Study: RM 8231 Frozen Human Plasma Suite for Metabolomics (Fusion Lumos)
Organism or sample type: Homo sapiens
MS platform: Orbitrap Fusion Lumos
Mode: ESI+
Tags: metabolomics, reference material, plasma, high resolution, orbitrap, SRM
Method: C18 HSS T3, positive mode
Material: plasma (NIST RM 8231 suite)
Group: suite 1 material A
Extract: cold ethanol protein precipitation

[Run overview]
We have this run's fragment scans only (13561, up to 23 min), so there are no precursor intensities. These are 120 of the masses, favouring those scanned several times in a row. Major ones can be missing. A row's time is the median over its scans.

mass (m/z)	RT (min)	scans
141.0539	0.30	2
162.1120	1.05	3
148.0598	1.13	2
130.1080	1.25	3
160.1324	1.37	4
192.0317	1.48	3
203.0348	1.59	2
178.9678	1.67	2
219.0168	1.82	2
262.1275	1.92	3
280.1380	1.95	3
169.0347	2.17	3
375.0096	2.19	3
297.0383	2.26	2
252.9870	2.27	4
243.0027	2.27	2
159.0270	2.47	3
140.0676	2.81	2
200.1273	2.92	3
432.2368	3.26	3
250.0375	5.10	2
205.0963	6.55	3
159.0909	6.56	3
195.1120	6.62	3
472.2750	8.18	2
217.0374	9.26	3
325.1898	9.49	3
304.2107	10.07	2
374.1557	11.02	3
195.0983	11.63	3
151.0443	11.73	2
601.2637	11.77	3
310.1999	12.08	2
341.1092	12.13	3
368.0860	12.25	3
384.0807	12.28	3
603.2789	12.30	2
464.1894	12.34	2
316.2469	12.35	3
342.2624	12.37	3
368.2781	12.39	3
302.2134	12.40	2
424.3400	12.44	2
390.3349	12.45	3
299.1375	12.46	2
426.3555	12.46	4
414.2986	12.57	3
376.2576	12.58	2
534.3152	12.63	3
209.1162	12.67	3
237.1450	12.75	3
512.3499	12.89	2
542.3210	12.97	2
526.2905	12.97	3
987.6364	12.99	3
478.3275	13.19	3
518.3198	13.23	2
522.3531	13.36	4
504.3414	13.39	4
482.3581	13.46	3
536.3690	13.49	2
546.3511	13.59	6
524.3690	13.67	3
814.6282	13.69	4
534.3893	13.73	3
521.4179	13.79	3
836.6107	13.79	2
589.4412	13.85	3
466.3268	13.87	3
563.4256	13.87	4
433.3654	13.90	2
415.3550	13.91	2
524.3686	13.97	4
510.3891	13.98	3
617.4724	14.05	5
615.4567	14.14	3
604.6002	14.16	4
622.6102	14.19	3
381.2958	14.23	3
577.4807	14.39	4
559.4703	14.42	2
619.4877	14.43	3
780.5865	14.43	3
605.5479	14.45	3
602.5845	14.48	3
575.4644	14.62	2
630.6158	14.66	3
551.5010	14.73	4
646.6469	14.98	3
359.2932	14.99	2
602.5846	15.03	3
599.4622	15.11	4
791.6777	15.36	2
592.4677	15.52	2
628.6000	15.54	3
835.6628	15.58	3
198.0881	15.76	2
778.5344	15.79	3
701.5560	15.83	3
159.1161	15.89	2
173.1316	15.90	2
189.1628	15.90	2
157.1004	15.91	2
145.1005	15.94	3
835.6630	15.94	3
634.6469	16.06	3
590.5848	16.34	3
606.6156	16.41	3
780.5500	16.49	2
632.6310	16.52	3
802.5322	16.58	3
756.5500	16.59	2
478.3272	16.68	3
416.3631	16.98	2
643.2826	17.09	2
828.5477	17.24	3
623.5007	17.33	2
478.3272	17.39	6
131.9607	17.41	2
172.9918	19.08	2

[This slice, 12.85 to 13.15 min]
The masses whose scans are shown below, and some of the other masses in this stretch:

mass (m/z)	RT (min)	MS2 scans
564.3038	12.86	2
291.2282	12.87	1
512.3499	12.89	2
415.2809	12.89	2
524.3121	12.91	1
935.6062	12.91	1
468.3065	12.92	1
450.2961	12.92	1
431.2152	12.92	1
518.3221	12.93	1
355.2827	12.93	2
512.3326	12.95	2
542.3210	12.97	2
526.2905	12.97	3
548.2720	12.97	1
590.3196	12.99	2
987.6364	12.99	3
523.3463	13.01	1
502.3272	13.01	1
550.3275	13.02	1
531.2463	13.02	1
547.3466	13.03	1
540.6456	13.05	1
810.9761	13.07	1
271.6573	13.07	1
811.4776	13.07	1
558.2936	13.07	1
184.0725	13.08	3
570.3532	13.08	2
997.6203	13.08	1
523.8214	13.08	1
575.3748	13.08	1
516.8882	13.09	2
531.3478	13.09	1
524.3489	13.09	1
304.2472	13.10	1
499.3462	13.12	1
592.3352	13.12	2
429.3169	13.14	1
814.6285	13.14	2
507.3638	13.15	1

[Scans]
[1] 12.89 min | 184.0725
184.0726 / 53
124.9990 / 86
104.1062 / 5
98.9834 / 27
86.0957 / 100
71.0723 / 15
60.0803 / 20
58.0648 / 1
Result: Composition C5H15NO4P+; not identified further. Possibly formed in the source. Estimated probability 1.00.
Peak formulas, by exact mass:
- 60.0803: C3H10N+ loss of C2H5O4P
- 86.0957: C5H12N+ loss of H3PO4
- 98.9834: H4O4P+ loss of C5H11N
- 104.1062: C5H14NO+ loss of HPO3
- 124.9990: C2H6O4P+ loss of C3H9N
- 184.0726: C5H15NO4P+ (precursor)

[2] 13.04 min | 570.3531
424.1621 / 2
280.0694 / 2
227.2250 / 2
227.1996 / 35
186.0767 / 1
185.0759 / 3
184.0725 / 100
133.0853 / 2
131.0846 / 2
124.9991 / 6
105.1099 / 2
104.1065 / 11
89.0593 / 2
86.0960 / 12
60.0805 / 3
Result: [M+H]+ of LPC 22:5, C30H52NO7P (rule-based lipid annotation). Double-bond position and branching are not determined.
Peak formulas, by exact mass:
- 86.0960: C5H12N+
- 104.1065: C5H14NO+
- 124.9991: C2H6O4P+
- 184.0725: C5H15NO4P+
- 227.1996: C14H27O2+

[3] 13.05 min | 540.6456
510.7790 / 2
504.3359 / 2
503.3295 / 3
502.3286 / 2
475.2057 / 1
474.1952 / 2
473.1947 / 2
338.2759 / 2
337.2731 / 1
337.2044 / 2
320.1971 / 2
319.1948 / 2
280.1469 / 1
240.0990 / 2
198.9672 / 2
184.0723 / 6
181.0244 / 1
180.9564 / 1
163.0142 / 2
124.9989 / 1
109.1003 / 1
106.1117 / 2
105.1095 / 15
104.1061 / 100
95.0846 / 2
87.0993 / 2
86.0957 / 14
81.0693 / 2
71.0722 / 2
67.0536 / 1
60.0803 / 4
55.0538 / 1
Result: Fragments with one fitting formula: 104.1061 C5H14NO+, 86.0957 C5H12N+.

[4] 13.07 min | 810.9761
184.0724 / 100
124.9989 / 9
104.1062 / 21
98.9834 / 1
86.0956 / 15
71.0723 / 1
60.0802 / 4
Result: Fragments with one fitting formula: 104.1062 C5H14NO+, 86.0956 C5H12N+.

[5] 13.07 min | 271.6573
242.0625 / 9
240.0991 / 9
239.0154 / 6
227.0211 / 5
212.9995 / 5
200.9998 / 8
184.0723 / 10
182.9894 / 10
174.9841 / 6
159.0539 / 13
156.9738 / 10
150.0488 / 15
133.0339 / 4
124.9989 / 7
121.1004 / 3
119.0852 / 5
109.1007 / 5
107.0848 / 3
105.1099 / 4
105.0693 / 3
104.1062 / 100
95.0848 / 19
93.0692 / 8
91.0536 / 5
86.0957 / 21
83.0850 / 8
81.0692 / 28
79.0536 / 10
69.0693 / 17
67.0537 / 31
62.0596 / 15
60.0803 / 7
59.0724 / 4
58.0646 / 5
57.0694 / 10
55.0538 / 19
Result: Fragments with one fitting formula: 69.0693 C5H9+, 67.0537 C5H7+, 62.0596 C2H8NO+, 60.0803 C3H10N+, 58.0646 C3H8N+, 57.0694 C4H9+, 55.0538 C4H7+.

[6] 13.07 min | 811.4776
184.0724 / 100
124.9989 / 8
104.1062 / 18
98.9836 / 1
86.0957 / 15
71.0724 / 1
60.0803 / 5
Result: Fragments with one fitting formula: 104.1062 C5H14NO+, 86.0957 C5H12N+.

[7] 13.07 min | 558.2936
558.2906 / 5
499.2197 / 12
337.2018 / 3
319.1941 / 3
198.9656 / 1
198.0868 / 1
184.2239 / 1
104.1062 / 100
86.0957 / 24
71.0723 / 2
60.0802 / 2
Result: A weak lead: LPC 18:2, C26H50NO7P, [M+K]+. Estimated probability 0.58.
Peak formulas, by exact mass:
- 86.0957: C5H12N+
- 104.1062: C5H14NO+
- 499.2197: C23H41KO7P+ loss of C3H9N
- 558.2906: C26H50KNO7P+ (precursor)

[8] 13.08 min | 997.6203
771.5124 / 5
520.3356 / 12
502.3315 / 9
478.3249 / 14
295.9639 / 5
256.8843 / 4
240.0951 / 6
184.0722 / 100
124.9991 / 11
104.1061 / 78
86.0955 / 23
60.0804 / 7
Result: Fragments with one fitting formula: 104.1061 C5H14NO+, 86.0955 C5H12N+, 60.0804 C3H10N+.

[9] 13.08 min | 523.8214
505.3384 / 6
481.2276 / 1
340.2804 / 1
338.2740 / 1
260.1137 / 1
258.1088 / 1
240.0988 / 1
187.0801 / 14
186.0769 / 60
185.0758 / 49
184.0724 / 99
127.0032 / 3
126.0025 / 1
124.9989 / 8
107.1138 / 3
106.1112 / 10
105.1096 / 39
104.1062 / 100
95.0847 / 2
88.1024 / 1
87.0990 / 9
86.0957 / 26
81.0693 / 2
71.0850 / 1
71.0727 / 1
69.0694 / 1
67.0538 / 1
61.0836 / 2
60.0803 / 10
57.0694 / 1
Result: Fragments with one fitting formula: 104.1062 C5H14NO+, 86.0957 C5H12N+, 60.0803 C3H10N+.

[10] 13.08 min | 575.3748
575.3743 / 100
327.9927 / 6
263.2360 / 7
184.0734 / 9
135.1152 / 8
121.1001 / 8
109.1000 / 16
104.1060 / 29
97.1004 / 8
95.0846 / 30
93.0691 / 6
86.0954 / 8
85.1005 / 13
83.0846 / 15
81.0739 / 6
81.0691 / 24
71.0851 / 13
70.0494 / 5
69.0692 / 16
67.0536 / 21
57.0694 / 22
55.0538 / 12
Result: Fragments with one fitting formula: 121.1001 C9H13+, 109.1000 C8H13+, 104.1060 C5H14NO+, 97.1004 C7H13+, 95.0846 C7H11+, 93.0691 C7H9+, 86.0954 C5H12N+, 85.1005 C6H13+, 83.0846 C6H11+, 81.0691 C6H9+, 71.0851 C5H11+, 69.0692 C5H9+, 67.0536 C5H7+, 57.0694 C4H9+, 55.0538 C4H7+.

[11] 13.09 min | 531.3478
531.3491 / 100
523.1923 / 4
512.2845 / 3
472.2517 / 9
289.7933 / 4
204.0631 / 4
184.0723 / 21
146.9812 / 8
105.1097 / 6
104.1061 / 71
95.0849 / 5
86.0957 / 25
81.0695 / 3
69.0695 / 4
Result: Fragments with one fitting formula: 104.1061 C5H14NO+, 95.0849 C7H11+, 86.0957 C5H12N+, 69.0695 C5H9+.

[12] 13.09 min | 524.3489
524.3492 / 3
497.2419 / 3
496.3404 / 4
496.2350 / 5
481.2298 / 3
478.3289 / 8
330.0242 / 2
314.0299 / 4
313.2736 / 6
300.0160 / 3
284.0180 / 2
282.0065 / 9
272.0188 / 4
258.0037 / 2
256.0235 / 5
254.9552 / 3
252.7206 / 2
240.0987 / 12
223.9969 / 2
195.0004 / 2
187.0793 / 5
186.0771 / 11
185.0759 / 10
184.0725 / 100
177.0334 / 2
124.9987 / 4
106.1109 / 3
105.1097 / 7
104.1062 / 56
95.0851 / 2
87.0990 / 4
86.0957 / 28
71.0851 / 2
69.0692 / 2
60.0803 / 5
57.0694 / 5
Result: Fragments with one fitting formula: 104.1062 C5H14NO+, 86.0957 C5H12N+, 60.0803 C3H10N+.

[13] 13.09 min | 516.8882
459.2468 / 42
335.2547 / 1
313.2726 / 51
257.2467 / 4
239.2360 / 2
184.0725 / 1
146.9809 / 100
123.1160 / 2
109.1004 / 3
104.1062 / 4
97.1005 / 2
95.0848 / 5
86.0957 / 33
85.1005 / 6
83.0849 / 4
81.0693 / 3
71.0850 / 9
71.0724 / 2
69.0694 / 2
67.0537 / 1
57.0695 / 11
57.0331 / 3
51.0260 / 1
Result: Fragments with one fitting formula: 95.0848 C7H11+, 86.0957 C5H12N+, 85.1005 C6H13+, 71.0850 C5H11+, 57.0695 C4H9+.

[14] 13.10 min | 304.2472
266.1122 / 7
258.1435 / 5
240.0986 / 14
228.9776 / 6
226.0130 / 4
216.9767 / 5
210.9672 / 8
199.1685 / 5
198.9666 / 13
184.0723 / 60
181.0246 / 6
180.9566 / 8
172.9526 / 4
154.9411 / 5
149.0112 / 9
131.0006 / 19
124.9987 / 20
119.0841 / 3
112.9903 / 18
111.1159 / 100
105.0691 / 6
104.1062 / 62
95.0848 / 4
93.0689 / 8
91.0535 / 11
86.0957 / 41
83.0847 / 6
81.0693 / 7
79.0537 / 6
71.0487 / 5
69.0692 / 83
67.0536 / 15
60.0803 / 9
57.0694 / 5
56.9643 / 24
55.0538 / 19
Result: Fragments with one fitting formula: 111.1159 C8H15+, 104.1062 C5H14NO+, 93.0689 C7H9+, 91.0535 C7H7+, 86.0957 C5H12N+, 83.0847 C6H11+, 81.0693 C6H9+, 79.0537 C6H7+, 71.0487 C4H7O+, 69.0692 C5H9+, 67.0536 C5H7+, 60.0803 C3H10N+, 57.0694 C4H9+, 55.0538 C4H7+. Formula candidates: C16H34NO4+ 0.34.

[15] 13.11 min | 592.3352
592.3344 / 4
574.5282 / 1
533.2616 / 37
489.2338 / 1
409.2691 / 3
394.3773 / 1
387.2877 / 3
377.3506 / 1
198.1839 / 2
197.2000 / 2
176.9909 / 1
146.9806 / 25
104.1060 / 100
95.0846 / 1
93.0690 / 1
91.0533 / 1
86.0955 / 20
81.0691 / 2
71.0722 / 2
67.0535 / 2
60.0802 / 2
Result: Elutes with scan 2, and together they fit one molecule, C30H52NO7P, as [M+H]+ there and [M+Na]+ here. Likely the lipid LPC 22:5 (C30H52NO7P, [M+Na]+). Estimated probability 0.88.
Peak formulas, by exact mass:
- 86.0955: C5H12N+
- 104.1060: C5H14NO+
- 146.9806: C2H5NaO4P+
- 533.2616: C27H43NaO7P+ loss of C3H9N
- 592.3344: C30H52NNaO7P+ (precursor)

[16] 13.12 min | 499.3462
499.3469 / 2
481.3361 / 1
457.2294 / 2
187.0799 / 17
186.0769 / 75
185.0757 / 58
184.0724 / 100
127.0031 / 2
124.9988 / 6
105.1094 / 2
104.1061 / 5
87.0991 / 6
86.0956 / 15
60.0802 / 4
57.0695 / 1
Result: Fragments with one fitting formula: 104.1061 C5H14NO+, 86.0956 C5H12N+.

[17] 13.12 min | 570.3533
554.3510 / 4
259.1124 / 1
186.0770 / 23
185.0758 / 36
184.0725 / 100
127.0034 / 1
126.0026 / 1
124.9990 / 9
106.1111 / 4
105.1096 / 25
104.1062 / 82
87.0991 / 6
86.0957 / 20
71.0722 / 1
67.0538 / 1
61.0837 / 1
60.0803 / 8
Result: Fragments are those of a lysophosphatidylcholine. Mass fits LPC 22:5, C30H52NO7P, as [M+H]+. The chain is known only by its carbons and double bonds.
Peak formulas, by exact mass:
- 60.0803: C3H10N+
- 86.0957: C5H12N+
- 104.1062: C5H14NO+
- 124.9990: C2H6O4P+
- 184.0725: C5H15NO4P+

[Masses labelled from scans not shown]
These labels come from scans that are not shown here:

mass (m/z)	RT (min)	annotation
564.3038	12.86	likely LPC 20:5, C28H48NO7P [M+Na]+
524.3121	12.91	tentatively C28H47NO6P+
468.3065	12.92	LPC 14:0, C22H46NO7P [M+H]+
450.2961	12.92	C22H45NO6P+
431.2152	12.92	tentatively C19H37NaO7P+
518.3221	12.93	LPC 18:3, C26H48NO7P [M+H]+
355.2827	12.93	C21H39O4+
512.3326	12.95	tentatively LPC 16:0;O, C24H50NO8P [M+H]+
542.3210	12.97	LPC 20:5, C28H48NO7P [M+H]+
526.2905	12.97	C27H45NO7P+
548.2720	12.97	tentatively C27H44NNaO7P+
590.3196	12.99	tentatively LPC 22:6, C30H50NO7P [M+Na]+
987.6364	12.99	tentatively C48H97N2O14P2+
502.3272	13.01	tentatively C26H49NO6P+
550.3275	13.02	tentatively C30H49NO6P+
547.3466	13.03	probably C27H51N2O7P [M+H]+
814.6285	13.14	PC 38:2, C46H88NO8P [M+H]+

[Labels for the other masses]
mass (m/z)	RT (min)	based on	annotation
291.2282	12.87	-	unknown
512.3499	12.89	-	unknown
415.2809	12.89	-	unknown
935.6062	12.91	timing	probably [2M+H]+ of the molecule that gives 468.3065 (LPC 14:0)
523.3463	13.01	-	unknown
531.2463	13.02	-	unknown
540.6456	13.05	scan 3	unknown
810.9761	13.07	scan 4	unknown
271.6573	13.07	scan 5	unknown
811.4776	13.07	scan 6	unknown
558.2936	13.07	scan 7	tentatively LPC 18:2, C26H50NO7P [M+K]+
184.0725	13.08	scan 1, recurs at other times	C5H15NO4P+ (perhaps background, or a peak's tail)
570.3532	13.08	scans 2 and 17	LPC 22:5, C30H52NO7P [M+H]+
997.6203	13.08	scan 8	unknown
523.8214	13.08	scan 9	unknown
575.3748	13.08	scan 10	unknown
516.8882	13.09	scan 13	unknown
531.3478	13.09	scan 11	unknown
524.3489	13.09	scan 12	unknown
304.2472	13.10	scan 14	unknown
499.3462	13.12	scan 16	unknown
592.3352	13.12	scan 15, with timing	probably [M+Na]+ of the molecule that gives 570.3532 (LPC 22:5)
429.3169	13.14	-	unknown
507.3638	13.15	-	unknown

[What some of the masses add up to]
- At 12.92 min, 2 masses probably come from one molecule, LPC 14:0 (C22H46NO7P): 468.3065 [M+H]+ and 935.6062 [2M+H]+.
- At 13.08 min, 2 masses probably come from one molecule, LPC 22:5 (C30H52NO7P): 570.3532 [M+H]+ and 592.3352 [M+Na]+.